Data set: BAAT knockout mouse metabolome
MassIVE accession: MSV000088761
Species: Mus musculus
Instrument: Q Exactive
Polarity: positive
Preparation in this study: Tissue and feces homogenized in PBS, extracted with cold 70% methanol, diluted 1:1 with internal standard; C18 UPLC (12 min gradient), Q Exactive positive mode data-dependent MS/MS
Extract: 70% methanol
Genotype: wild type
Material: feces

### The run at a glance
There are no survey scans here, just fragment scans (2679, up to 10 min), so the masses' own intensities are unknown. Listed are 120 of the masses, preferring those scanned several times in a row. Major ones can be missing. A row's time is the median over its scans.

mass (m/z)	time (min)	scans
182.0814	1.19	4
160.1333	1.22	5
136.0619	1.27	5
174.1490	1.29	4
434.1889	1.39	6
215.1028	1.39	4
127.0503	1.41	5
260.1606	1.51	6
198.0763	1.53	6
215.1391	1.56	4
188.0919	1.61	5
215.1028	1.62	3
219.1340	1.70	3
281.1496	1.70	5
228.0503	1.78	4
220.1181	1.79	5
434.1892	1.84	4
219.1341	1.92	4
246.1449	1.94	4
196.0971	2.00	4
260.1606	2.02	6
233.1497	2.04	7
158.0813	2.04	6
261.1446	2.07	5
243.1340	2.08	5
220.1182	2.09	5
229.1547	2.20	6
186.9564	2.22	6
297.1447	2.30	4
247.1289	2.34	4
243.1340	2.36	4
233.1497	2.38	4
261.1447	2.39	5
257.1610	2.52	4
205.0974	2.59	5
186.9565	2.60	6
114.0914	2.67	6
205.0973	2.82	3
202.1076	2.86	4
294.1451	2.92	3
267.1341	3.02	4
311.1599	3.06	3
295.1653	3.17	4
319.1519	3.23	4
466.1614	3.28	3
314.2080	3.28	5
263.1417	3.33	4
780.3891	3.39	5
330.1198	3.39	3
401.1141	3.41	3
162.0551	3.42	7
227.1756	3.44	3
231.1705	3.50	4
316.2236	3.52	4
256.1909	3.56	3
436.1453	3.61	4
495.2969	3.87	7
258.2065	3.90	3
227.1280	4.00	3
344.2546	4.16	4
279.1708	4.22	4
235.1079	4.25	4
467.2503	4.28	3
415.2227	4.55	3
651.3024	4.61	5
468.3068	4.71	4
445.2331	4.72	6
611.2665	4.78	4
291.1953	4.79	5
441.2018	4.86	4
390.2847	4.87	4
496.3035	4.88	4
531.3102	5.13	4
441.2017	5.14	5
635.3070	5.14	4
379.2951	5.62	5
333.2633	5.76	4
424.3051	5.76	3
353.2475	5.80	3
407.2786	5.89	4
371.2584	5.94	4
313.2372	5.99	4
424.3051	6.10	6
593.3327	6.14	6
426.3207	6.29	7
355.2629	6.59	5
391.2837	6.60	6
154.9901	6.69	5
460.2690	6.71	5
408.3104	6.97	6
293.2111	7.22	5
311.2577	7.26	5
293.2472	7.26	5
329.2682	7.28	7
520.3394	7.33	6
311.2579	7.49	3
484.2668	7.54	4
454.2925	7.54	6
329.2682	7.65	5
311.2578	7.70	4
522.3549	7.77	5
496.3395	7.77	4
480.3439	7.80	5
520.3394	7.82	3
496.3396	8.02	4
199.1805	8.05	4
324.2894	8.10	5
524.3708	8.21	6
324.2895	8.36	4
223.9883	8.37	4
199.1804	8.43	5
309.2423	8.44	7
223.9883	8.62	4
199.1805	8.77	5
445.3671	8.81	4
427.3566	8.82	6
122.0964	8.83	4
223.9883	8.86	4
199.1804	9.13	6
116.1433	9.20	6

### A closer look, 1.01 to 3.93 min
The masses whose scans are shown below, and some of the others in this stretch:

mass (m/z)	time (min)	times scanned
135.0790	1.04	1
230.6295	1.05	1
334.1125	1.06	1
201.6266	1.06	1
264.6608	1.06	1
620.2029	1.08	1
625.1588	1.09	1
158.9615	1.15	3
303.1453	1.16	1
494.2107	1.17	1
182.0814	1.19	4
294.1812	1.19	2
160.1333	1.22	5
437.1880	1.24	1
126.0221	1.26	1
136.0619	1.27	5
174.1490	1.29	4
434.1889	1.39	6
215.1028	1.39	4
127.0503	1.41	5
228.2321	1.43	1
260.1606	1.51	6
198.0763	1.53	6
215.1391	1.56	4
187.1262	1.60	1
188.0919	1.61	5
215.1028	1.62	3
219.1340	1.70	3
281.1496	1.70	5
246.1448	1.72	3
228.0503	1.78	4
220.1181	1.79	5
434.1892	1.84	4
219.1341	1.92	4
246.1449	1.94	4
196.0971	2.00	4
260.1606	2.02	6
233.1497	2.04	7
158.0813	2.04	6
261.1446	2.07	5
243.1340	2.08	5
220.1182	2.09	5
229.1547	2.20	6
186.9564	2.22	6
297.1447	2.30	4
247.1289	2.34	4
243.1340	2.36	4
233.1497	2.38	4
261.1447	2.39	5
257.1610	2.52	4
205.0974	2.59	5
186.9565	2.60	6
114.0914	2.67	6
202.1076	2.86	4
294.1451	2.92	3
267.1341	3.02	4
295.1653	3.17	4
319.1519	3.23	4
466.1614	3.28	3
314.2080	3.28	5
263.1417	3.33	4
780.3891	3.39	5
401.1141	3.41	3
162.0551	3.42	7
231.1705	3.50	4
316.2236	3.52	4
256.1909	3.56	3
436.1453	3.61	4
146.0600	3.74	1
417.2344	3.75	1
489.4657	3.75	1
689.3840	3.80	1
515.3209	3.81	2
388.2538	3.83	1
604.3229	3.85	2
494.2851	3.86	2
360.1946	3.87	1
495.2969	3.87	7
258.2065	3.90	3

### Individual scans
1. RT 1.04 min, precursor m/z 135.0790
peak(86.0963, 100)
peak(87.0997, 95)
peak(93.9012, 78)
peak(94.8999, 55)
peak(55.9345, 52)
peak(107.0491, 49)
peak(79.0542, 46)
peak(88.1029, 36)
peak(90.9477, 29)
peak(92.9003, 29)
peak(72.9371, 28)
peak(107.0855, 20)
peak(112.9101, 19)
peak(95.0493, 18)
Fragments with one fitting formula: 107.0855 C8H11+, 107.0491 C7H7O+, 95.0493 C6H7O+, 86.0963 C5H12N+, 79.0542 C6H7+. Commonly read as 86.0963 (leucine or isoleucine immonium), though other structures fit.

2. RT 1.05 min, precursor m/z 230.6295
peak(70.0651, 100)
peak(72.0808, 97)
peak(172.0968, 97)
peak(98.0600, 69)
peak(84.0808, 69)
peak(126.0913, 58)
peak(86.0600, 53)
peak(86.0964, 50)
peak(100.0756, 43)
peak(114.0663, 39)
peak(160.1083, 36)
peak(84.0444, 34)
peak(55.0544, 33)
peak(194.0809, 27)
No confident match or formula.

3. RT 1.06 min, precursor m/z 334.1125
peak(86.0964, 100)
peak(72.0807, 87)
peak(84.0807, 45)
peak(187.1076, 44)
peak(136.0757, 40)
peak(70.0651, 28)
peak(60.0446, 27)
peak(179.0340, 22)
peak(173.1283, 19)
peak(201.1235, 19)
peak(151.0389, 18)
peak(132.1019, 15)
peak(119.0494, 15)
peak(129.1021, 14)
Tentative composition C13H20NO9+. This ion alone may not settle the call.
Annotated peaks: 60.0446: C2H6NO+; 70.0651: C4H8N+; 72.0807: C4H10N+; 84.0807: C5H10N+; 86.0964: C5H12N+; 119.0494: C8H7O+; 132.1019: C6H14NO2+; 136.0757: C8H10NO+ (C5H10O8 lost); 151.0389: C8H7O3+ (C5H13NO6 lost); 179.0340: C9H7O4+

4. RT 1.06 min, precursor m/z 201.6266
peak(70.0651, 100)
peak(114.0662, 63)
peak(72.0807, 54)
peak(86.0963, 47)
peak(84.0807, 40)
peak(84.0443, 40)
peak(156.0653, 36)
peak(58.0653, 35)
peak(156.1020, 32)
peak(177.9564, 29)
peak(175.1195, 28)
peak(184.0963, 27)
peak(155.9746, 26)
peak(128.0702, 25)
Not annotated.

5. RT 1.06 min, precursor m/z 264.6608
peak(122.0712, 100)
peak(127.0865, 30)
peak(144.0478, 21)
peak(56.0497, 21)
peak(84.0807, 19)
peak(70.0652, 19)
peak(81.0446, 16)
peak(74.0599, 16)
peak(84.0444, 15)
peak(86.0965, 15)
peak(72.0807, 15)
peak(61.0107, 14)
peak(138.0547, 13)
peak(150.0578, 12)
Fragments with one fitting formula: 56.0497 C3H6N+.

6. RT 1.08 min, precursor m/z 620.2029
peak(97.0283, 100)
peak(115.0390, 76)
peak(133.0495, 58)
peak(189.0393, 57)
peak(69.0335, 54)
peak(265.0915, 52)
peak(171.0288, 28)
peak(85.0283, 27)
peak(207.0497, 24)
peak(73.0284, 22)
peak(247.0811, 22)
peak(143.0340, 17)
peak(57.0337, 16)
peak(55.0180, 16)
Likely formula C22H34O19 ([M+NH4]+, ion C22H38NO19+).
Chance of each structure for C22H34O19 [M+NH4]+: 43% Ribocitrin, O=C(O)CCC(CC(=O)O)(OC1OC(CO)C(OC2OC(CO)C(O)C2OC2OC(CO)C(O)C2O)C1O)C(=O)O; 11% O=C(O)CCC(CC(=O)O)(OC1OC(CO)C(OC2OC(CO)C(O)C2O)C1OC1OC(CO)C(O)C1O)C(=O)O; 46% none of these
Annotated peaks: 55.0180: C3H3O+; 57.0337: C3H5O+; 69.0335: C4H5O+; 73.0284: C3H5O2+; 85.0283: C4H5O2+; 97.0283: C5H5O2+; 115.0390: C5H7O3+; 133.0495: C5H9O4+; 143.0340: C6H7O4+; 171.0288: C7H7O5+; 189.0393: C7H9O6+; 207.0497: C7H11O7+; 247.0811: C10H15O7+; 265.0915: C10H17O8+

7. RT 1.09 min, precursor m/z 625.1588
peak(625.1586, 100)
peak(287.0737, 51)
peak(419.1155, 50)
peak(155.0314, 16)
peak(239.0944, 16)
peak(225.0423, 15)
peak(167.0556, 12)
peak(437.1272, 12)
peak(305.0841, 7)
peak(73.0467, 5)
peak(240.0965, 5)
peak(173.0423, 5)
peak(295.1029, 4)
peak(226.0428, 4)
Appears at about the same time as scan 6, and together they fit one molecule, C22H34O19, as [M+NH4]+ there and [M+Na]+ here. That would make the ion C22H34NaO19+.
Chance of each structure for C22H34O19 [M+Na]+: 50% Ribocitrin, O=C(O)CCC(CC(=O)O)(OC1OC(CO)C(OC2OC(CO)C(O)C2OC2OC(CO)C(O)C2O)C1O)C(=O)O; 50% none of these
Annotated peaks: 155.0314: C5H8NaO4+; 167.0556: C5H11O6+; 173.0423: C5H10NaO5+; 287.0737: C10H16NaO8+; 295.1029: C11H19O9+; 305.0841: C10H18NaO9+; 419.1155: C15H24NaO12+; 625.1586: C22H34NaO19+ (precursor)

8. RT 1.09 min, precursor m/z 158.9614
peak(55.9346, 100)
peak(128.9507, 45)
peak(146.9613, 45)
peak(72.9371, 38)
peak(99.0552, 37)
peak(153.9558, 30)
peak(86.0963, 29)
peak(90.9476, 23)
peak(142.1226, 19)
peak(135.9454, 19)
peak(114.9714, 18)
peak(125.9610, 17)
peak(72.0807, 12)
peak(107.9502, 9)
Likely salt cluster ion.

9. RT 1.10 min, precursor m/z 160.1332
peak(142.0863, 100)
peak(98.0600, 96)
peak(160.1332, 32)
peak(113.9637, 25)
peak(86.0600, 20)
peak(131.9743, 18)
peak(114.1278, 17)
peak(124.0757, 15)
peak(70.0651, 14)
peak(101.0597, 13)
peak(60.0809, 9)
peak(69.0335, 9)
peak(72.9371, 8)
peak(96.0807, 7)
Ion formula C8H18NO2+; adduct and structure open. Class: Carboxylic acids and derivatives.
Annotated peaks: 60.0809: C3H10N+ (C5H8O2 lost); 69.0335: C4H5O+; 70.0651: C4H8N+ (C4H10O2 lost); 86.0600: C4H8NO+ (C4H10O lost); 96.0807: C6H10N+; 98.0600: C5H8NO+; 101.0597: C5H9O2+ (C3H9N lost); 114.1278: C7H16N+ (CH2O2 lost); 160.1332: C8H18NO2+ (precursor)

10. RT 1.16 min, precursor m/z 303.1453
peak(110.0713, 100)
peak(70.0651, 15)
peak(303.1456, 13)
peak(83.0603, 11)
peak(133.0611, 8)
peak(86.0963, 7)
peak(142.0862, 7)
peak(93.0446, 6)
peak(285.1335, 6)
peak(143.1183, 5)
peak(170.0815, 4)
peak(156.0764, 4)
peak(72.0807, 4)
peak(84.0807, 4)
Tentatively Histidinyl-Phenylalanine, NC(Cc1cnc[nH]1)C(=O)NC(Cc1ccccc1)C(=O)O or a related isomer (C15H18N4O3, [M+H]+).
Chance of each structure for C15H18N4O3 [M+H]+: 34% Histidinyl-Phenylalanine, NC(Cc1cnc[nH]1)C(=O)NC(Cc1ccccc1)C(=O)O; 5% Phe-his, NC(Cc1ccccc1)C(=O)NC(Cc1cnc[nH]1)C(=O)O; 61% none of these
Annotated peaks: 70.0651: C4H8N+; 72.0807: C4H10N+; 83.0603: C4H7N2+; 86.0963: C5H12N+; 93.0446: C5H5N2+; 110.0713: C5H8N3+ (C10H11NO3 lost); 133.0611: C4H9N2O3+ (C11H10N2 lost); 142.0862: C7H12NO2+ (C8H7N3O lost); 143.1183: C7H15N2O+ (C8H4N2O2 lost); 156.0764: C6H10N3O2+ (C9H9NO lost); 170.0815: C8H12NO3+ (C7H7N3 lost); 285.1335: C15H17N4O2+ (H2O lost); 303.1456: C15H19N4O3+ (precursor)

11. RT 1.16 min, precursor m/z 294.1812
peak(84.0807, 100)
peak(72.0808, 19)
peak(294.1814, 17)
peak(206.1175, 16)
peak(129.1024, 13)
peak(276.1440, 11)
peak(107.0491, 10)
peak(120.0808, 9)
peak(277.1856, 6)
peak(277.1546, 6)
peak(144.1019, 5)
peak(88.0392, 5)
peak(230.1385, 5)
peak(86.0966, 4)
Tentatively Lysylphenylalanine, NCCCCC(N)C(=O)NC(Cc1ccccc1)C(=O)O or a related isomer (C15H23N3O3, [M+H]+).
Annotated peaks: 72.0808: C4H10N+; 84.0807: C5H10N+; 86.0966: C5H12N+; 88.0392: C3H6NO2+; 107.0491: C7H7O+ (C8H17N3O2 lost); 120.0808: C8H10N+ (C7H14N2O3 lost); 129.1024: C6H13N2O+ (C9H11NO2 lost); 144.1019: C7H14NO2+ (C8H10N2O lost); 206.1175: C12H16NO2+ (C3H8N2O lost); 277.1546: C15H21N2O3+ (NH3 lost); 294.1814: C15H24N3O3+ (precursor)

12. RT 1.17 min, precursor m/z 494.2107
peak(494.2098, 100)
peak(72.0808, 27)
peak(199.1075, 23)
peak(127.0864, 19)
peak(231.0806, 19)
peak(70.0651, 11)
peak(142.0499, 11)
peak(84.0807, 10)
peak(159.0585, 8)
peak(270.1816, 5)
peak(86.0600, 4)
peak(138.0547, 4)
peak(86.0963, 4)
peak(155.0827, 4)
Candidate ion formulas, none certain: C27H32N3O4S+ 0.46. Fragments with one fitting formula: 142.0499 C6H8NO3+, 138.0547 C7H8NO2+, 127.0864 C6H11N2O+, 86.0963 C5H12N+, 86.0600 C4H8NO+, 84.0807 C5H10N+, 72.0808 C4H10N+, 70.0651 C4H8N+. Commonly read as 84.0807 (lysine or pipecolate immonium), 70.0651 (proline immonium), though other structures fit.

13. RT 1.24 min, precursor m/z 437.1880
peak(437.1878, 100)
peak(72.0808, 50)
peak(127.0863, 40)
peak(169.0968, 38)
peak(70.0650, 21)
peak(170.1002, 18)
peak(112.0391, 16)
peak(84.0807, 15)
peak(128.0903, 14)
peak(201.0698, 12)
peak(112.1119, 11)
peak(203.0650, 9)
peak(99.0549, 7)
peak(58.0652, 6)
Fragments with one fitting formula: 169.0968 C8H13N2O2+, 127.0863 C6H11N2O+, 112.1119 C7H14N+, 112.0391 C5H6NO2+, 99.0549 C4H7N2O+, 84.0807 C5H10N+, 72.0808 C4H10N+, 70.0650 C4H8N+, 58.0652 C3H8N+. Commonly read as 84.0807 (lysine or pipecolate immonium), 70.0650 (proline immonium), though other structures fit.

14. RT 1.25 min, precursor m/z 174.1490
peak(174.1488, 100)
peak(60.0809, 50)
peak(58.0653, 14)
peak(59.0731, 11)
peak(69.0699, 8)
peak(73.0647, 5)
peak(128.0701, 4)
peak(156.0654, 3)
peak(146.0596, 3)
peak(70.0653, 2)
Likely formula C9H19NO2 ([M+H]+, ion C9H20NO2+). Class: Carboxylic acids and derivatives.
Chance of each structure for C9H19NO2 [M+H]+: 18% 3-methyl-2-(trimethylammonio)pentanoate, CCC(C)C(C(=O)[O-])[N+](C)(C)C; 11% [(1S)-1-carboxy-3-methylbutyl]-trimethylazanium, CC(C)CC(C(=O)[O-])[N+](C)(C)C; 71% none of these
Annotated peaks: 58.0653: C3H8N+ (C6H12O2 lost); 60.0809: C3H10N+ (C6H10O2 lost); 69.0699: C5H9+ (C4H11NO2 lost); 70.0653: C4H8N+ (C5H12O2 lost); 73.0647: C4H9O+ (C5H11NO lost); 174.1488: C9H20NO2+ (precursor)

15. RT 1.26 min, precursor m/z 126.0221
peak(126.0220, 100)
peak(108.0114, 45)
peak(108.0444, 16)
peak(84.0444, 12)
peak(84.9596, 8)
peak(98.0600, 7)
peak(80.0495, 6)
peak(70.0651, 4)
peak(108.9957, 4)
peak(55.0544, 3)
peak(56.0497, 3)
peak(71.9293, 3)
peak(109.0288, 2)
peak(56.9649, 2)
Tentatively Taurine, NCCS(=O)(=O)O (C2H7NO3S, [M+H]+).

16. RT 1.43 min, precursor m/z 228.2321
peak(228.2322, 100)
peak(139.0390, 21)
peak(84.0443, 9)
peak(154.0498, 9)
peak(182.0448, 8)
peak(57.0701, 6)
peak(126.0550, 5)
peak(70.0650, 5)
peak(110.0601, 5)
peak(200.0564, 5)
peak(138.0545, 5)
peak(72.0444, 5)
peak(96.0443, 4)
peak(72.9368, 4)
Tentative composition C14H30NO+. This scan alone may not settle the call.

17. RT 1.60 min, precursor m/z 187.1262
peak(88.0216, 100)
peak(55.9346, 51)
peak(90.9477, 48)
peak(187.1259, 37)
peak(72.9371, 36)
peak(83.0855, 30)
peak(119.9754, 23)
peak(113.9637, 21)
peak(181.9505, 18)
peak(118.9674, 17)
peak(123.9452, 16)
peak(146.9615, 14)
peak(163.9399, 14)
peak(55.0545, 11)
Tentative composition C9H19N2S+. This spectrum alone may not be enough to confirm it. Much of the strong signal is not assigned to this ion.

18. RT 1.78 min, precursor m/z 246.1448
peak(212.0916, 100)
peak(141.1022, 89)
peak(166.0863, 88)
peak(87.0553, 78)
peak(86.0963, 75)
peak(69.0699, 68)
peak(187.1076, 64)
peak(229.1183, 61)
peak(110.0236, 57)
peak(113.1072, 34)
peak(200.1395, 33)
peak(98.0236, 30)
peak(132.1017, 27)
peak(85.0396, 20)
Likely formula C10H19N3O4 ([M+H]+, ion C10H20N3O4+).
Chance of each structure for C10H19N3O4 [M+H]+: 18% Asparaginyl-Isoleucine, CCC(C)C(NC(=O)C(N)CC(N)=O)C(=O)O; 4% Asn-Leu, CC(C)CC(NC(=O)C(N)CC(N)=O)C(=O)O; 78% none of these
Annotated peaks: 69.0699: C5H9+ (C5H11N3O4 lost); 85.0396: C3H5N2O+ (C7H15NO3 lost); 86.0963: C5H12N+ (C5H8N2O4 lost); 87.0553: C3H7N2O+ (C7H13NO3 lost); 98.0236: C4H4NO2+ (C6H16N2O2 lost); 110.0236: C5H4NO2+; 113.1072: C6H13N2+ (C4H7NO4 lost); 132.1017: C6H14NO2+ (C4H6N2O2 lost); 141.1022: C7H13N2O+ (C3H7NO3 lost); 166.0863: C9H12NO2+; 187.1076: C8H15N2O3+ (C2H5NO lost); 200.1395: C9H18N3O2+ (CH2O2 lost); 229.1183: C10H17N2O4+ (NH3 lost)

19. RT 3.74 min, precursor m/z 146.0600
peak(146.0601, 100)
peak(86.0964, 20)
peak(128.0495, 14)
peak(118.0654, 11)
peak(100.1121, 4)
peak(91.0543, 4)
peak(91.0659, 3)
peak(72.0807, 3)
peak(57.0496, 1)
Ion formula C9H8NO+; adduct and structure open.

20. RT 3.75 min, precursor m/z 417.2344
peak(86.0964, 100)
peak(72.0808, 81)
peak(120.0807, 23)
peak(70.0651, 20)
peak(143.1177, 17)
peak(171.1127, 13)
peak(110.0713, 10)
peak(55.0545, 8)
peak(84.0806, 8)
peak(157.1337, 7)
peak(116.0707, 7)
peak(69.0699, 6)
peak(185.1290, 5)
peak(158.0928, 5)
Tentative composition C18H33N4O7+.
Annotated peaks: 55.0545: C4H7+; 69.0699: C5H9+; 70.0651: C4H8N+; 72.0808: C4H10N+; 84.0806: C5H10N+; 86.0964: C5H12N+; 110.0713: C5H8N3+; 116.0707: C5H10NO2+; 120.0807: C8H10N+; 143.1177: C7H15N2O+; 157.1337: C8H17N2O+; 158.0928: C6H12N3O2+; 171.1127: C8H15N2O2+; 185.1290: C9H17N2O2+

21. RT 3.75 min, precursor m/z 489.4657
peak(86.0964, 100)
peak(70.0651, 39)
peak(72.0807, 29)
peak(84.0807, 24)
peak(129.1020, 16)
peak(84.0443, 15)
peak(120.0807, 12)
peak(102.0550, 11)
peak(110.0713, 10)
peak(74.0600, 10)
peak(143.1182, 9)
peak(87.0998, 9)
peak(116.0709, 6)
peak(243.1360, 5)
Fragments with one fitting formula: 143.1182 C7H15N2O+, 129.1020 C6H13N2O+, 120.0807 C8H10N+, 116.0709 C5H10NO2+, 110.0713 C5H8N3+, 102.0550 C4H8NO2+, 86.0964 C5H12N+, 84.0807 C5H10N+, 84.0443 C4H6NO+, 74.0600 C3H8NO+, 72.0807 C4H10N+, 70.0651 C4H8N+. Commonly read as 86.0964 (leucine or isoleucine immonium), 84.0807 (lysine or pipecolate immonium), 84.0443 (glutamate or glutamine fragment), though other structures fit.

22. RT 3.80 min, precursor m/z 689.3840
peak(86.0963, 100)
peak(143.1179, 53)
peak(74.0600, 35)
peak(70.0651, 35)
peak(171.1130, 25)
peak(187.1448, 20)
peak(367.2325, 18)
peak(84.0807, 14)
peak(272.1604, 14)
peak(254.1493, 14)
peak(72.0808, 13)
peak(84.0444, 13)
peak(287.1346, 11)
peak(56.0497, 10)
Likely formula C29H52N8O11 ([M+H]+, ion C29H53N8O11+).
Annotated peaks: 56.0497: C3H6N+; 70.0651: C4H8N+; 72.0808: C4H10N+; 74.0600: C3H8NO+; 84.0444: C4H6NO+; 84.0807: C5H10N+; 86.0963: C5H12N+; 143.1179: C7H15N2O+; 171.1130: C8H15N2O2+; 187.1448: C9H19N2O2+; 254.1493: C12H20N3O3+; 272.1604: C12H22N3O4+

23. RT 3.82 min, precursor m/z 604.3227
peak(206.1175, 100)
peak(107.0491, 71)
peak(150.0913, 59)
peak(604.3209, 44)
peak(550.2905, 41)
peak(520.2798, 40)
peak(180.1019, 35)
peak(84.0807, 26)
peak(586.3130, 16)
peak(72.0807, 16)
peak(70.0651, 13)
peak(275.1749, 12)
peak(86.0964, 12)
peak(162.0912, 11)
Tentative composition C31H46N3O9+.
Chance of each structure for C31H45N3O9 [M+H]+: 14% O=C(CCc1ccc(O)cc1)NCCCN(CCCCNCC(=O)C(O)C(O)C(O)CO)C(=O)CCc1ccc(O)cc1 (in silico); 86% none of these
Annotated peaks: 70.0651: C4H8N+; 72.0807: C4H10N+; 84.0807: C5H10N+; 86.0964: C5H12N+; 107.0491: C7H7O+; 150.0913: C9H12NO+; 162.0912: C10H12NO+; 180.1019: C10H14NO2+; 206.1175: C12H16NO2+; 275.1749: C16H23N2O2+; 520.2798: C30H38N3O5+; 550.2905: C31H40N3O6+ (3 H2O lost); 586.3130: C31H44N3O8+ (H2O lost); 604.3209: C31H46N3O9+ (precursor)

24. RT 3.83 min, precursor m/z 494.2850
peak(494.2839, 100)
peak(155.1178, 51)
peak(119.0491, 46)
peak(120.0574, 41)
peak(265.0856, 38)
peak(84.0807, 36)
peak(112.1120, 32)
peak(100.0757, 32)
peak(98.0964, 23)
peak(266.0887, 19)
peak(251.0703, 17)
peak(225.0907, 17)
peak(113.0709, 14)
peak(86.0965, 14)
Tentative composition C28H37N4O4+. What was isolated is the M+1 isotope of that ion.

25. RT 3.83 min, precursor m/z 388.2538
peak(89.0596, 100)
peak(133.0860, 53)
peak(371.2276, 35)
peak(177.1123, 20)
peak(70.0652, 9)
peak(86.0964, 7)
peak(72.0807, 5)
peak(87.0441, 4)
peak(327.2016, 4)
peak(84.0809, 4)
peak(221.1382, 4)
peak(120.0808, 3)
Likely Octaethylene glycol, OCCOCCOCCOCCOCCOCCOCCOCCO (C16H34O9, [M+NH4]+).
Chance of each structure for C16H34O9 [M+NH4]+: 90% Octaethylene glycol, OCCOCCOCCOCCOCCOCCOCCOCCO; 10% none of these
Annotated peaks: 87.0441: C4H7O2+; 89.0596: C4H9O2+ from *CCOCCO; 133.0860: C6H13O3+ from *CCOCCOCCO; 177.1123: C8H17O4+ from *CCOCCOCCOCCO; 327.2016: C14H31O8+ from *OCCOCCOCCOCCOCCOCCOCCO; 371.2276: C16H35O9+ (NH3 lost)

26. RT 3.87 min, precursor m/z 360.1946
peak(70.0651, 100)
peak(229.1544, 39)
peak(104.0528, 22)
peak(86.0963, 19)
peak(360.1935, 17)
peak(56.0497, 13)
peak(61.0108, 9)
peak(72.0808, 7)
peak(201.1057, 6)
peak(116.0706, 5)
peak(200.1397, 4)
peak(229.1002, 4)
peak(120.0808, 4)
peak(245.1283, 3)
Likely formula C16H29N3O4S ([M+H]+, ion C16H30N3O4S+).
Chance of each structure for C16H29N3O4S [M+H]+: 20% Met-Pro-Leu, CSCCC(N)C(=O)N1CCCC1C(=O)NC(CC(C)C)C(=O)O; 17% Met-Pro-Ile, CCC(C)C(NC(=O)C1CCCN1C(=O)C(N)CCSC)C(=O)O; 63% none of these
Annotated peaks: 56.0497: C3H6N+; 61.0108: C2H5S+; 70.0651: C4H8N+; 72.0808: C4H10N+; 86.0963: C5H12N+; 104.0528: C4H10NS+; 116.0706: C5H10NO2+; 200.1397: C9H18N3O2+ (C7H12O2S lost); 201.1057: C9H17N2OS+ (C7H13NO3 lost); 229.1002: C10H17N2O2S+ (C6H13NO2 lost); 229.1544: C11H21N2O3+ (C5H9NOS lost); 360.1935: C16H30N3O4S+ (precursor)

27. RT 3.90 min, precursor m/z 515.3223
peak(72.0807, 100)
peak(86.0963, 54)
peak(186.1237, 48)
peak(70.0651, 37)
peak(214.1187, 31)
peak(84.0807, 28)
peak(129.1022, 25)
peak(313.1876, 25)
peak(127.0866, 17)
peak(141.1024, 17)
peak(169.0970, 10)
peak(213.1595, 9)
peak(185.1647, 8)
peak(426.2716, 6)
Candidate ion formulas, none certain: C28H43N4O5+ 0.41. Fragments with one fitting formula: 169.0970 C8H13N2O2+, 141.1024 C7H13N2O+, 129.1022 C6H13N2O+, 127.0866 C6H11N2O+, 86.0963 C5H12N+, 84.0807 C5H10N+, 72.0807 C4H10N+, 70.0651 C4H8N+. Commonly read as 86.0963 (leucine or isoleucine immonium), 84.0807 (lysine or pipecolate immonium), 70.0651 (proline immonium), though other structures fit.

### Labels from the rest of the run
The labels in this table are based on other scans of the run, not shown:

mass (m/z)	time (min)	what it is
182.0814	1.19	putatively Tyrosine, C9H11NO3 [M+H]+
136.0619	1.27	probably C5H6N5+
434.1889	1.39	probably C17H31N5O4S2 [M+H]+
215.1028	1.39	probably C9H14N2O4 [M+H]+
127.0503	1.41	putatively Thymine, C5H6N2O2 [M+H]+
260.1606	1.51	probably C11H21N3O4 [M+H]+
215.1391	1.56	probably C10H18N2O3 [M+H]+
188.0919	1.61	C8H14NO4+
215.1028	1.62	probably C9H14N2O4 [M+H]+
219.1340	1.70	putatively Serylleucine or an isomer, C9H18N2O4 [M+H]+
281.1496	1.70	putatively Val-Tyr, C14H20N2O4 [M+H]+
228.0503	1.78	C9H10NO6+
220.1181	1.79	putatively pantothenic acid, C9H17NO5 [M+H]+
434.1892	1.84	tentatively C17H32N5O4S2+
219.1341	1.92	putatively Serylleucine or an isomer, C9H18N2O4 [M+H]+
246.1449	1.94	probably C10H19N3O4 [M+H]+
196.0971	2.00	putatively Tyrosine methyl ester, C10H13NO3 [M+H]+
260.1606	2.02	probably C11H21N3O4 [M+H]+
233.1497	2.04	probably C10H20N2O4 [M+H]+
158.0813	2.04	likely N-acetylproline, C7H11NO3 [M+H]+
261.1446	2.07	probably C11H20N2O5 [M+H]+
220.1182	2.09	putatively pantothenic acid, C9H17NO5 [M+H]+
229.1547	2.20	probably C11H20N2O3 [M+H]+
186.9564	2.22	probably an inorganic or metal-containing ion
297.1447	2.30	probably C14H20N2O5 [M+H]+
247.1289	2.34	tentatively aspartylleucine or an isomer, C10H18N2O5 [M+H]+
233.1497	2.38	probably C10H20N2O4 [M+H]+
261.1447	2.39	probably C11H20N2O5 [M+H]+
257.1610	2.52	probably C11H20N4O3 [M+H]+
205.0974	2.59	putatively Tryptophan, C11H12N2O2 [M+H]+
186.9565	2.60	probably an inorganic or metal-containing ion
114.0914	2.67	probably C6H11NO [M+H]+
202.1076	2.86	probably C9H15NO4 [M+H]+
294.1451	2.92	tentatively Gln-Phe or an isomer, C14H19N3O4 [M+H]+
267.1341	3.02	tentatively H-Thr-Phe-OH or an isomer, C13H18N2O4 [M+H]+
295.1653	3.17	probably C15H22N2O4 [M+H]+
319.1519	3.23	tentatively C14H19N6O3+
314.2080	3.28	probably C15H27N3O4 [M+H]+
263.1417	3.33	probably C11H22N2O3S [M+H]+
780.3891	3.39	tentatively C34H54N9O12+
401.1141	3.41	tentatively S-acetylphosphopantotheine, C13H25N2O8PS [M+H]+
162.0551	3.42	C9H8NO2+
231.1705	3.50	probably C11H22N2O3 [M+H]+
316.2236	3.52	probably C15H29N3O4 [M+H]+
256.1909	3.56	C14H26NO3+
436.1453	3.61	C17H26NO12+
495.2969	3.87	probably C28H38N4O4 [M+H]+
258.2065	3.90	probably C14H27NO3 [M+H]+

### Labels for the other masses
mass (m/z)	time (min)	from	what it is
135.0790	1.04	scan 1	no label
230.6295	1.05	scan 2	no label
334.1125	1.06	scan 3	tentatively C13H20NO9+
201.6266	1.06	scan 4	no label
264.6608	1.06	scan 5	no label
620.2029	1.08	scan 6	probably C22H34O19 [M+NH4]+
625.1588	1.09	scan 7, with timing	probably [M+Na]+ of the molecule that gives 620.2029 (C22H34O19)
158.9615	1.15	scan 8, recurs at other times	probably a salt cluster ion (perhaps background, or a peak's tail)
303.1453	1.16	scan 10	tentatively Histidinyl-Phenylalanine or an isomer, C15H18N4O3 [M+H]+
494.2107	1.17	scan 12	no label
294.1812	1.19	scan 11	tentatively Lysylphenylalanine or an isomer, C15H23N3O3 [M+H]+
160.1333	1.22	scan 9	C8H18NO2+
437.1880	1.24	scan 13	no label
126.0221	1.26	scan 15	tentatively Taurine, C2H7NO3S [M+H]+
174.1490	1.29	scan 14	probably C9H19NO2 [M+H]+
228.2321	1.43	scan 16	tentatively C14H30NO+
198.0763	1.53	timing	probably [M+H-NH3]+ of the molecule that gives 215.1028 (C9H14N2O4)
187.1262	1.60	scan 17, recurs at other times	tentatively C9H19N2S+ (the spectrum may be mixed) (perhaps background, or a peak's tail)
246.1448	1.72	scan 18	probably C10H19N3O4 [M+H]+
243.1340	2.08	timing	probably [M+H-NH3]+ of the molecule that gives 260.1606 (C11H21N3O4)
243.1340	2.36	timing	probably [M+H-H2O]+ of the molecule that gives 261.1447 (C11H20N2O5)
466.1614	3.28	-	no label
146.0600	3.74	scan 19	probably C9H8NO+
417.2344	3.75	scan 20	tentatively C18H33N4O7+
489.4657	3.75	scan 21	no label
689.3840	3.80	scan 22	probably C29H52N8O11 [M+H]+
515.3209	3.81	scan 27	no label
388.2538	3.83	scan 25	likely Octaethylene glycol, C16H34O9 [M+NH4]+, usually a lab contaminant
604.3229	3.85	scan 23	tentatively C31H46N3O9+
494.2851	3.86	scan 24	perhaps an isotope peak of C28H37N4O4+
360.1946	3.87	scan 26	probably C16H29N3O4S [M+H]+

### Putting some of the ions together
- At 1.08 min, 2 masses probably come from one molecule, C22H34O19: 620.2029 [M+NH4]+ and 625.1588 [M+Na]+.
- At 1.62 min, 2 masses probably come from one molecule, C9H14N2O4: 215.1028 [M+H]+ and 198.0763 [M+H-NH3]+.
- At 2.02 min, 2 masses probably come from one molecule, C11H21N3O4: 260.1606 [M+H]+ and 243.1340 [M+H-NH3]+.
- At 2.39 min, 2 masses probably come from one molecule, C11H20N2O5: 261.1447 [M+H]+ and 243.1340 [M+H-H2O]+.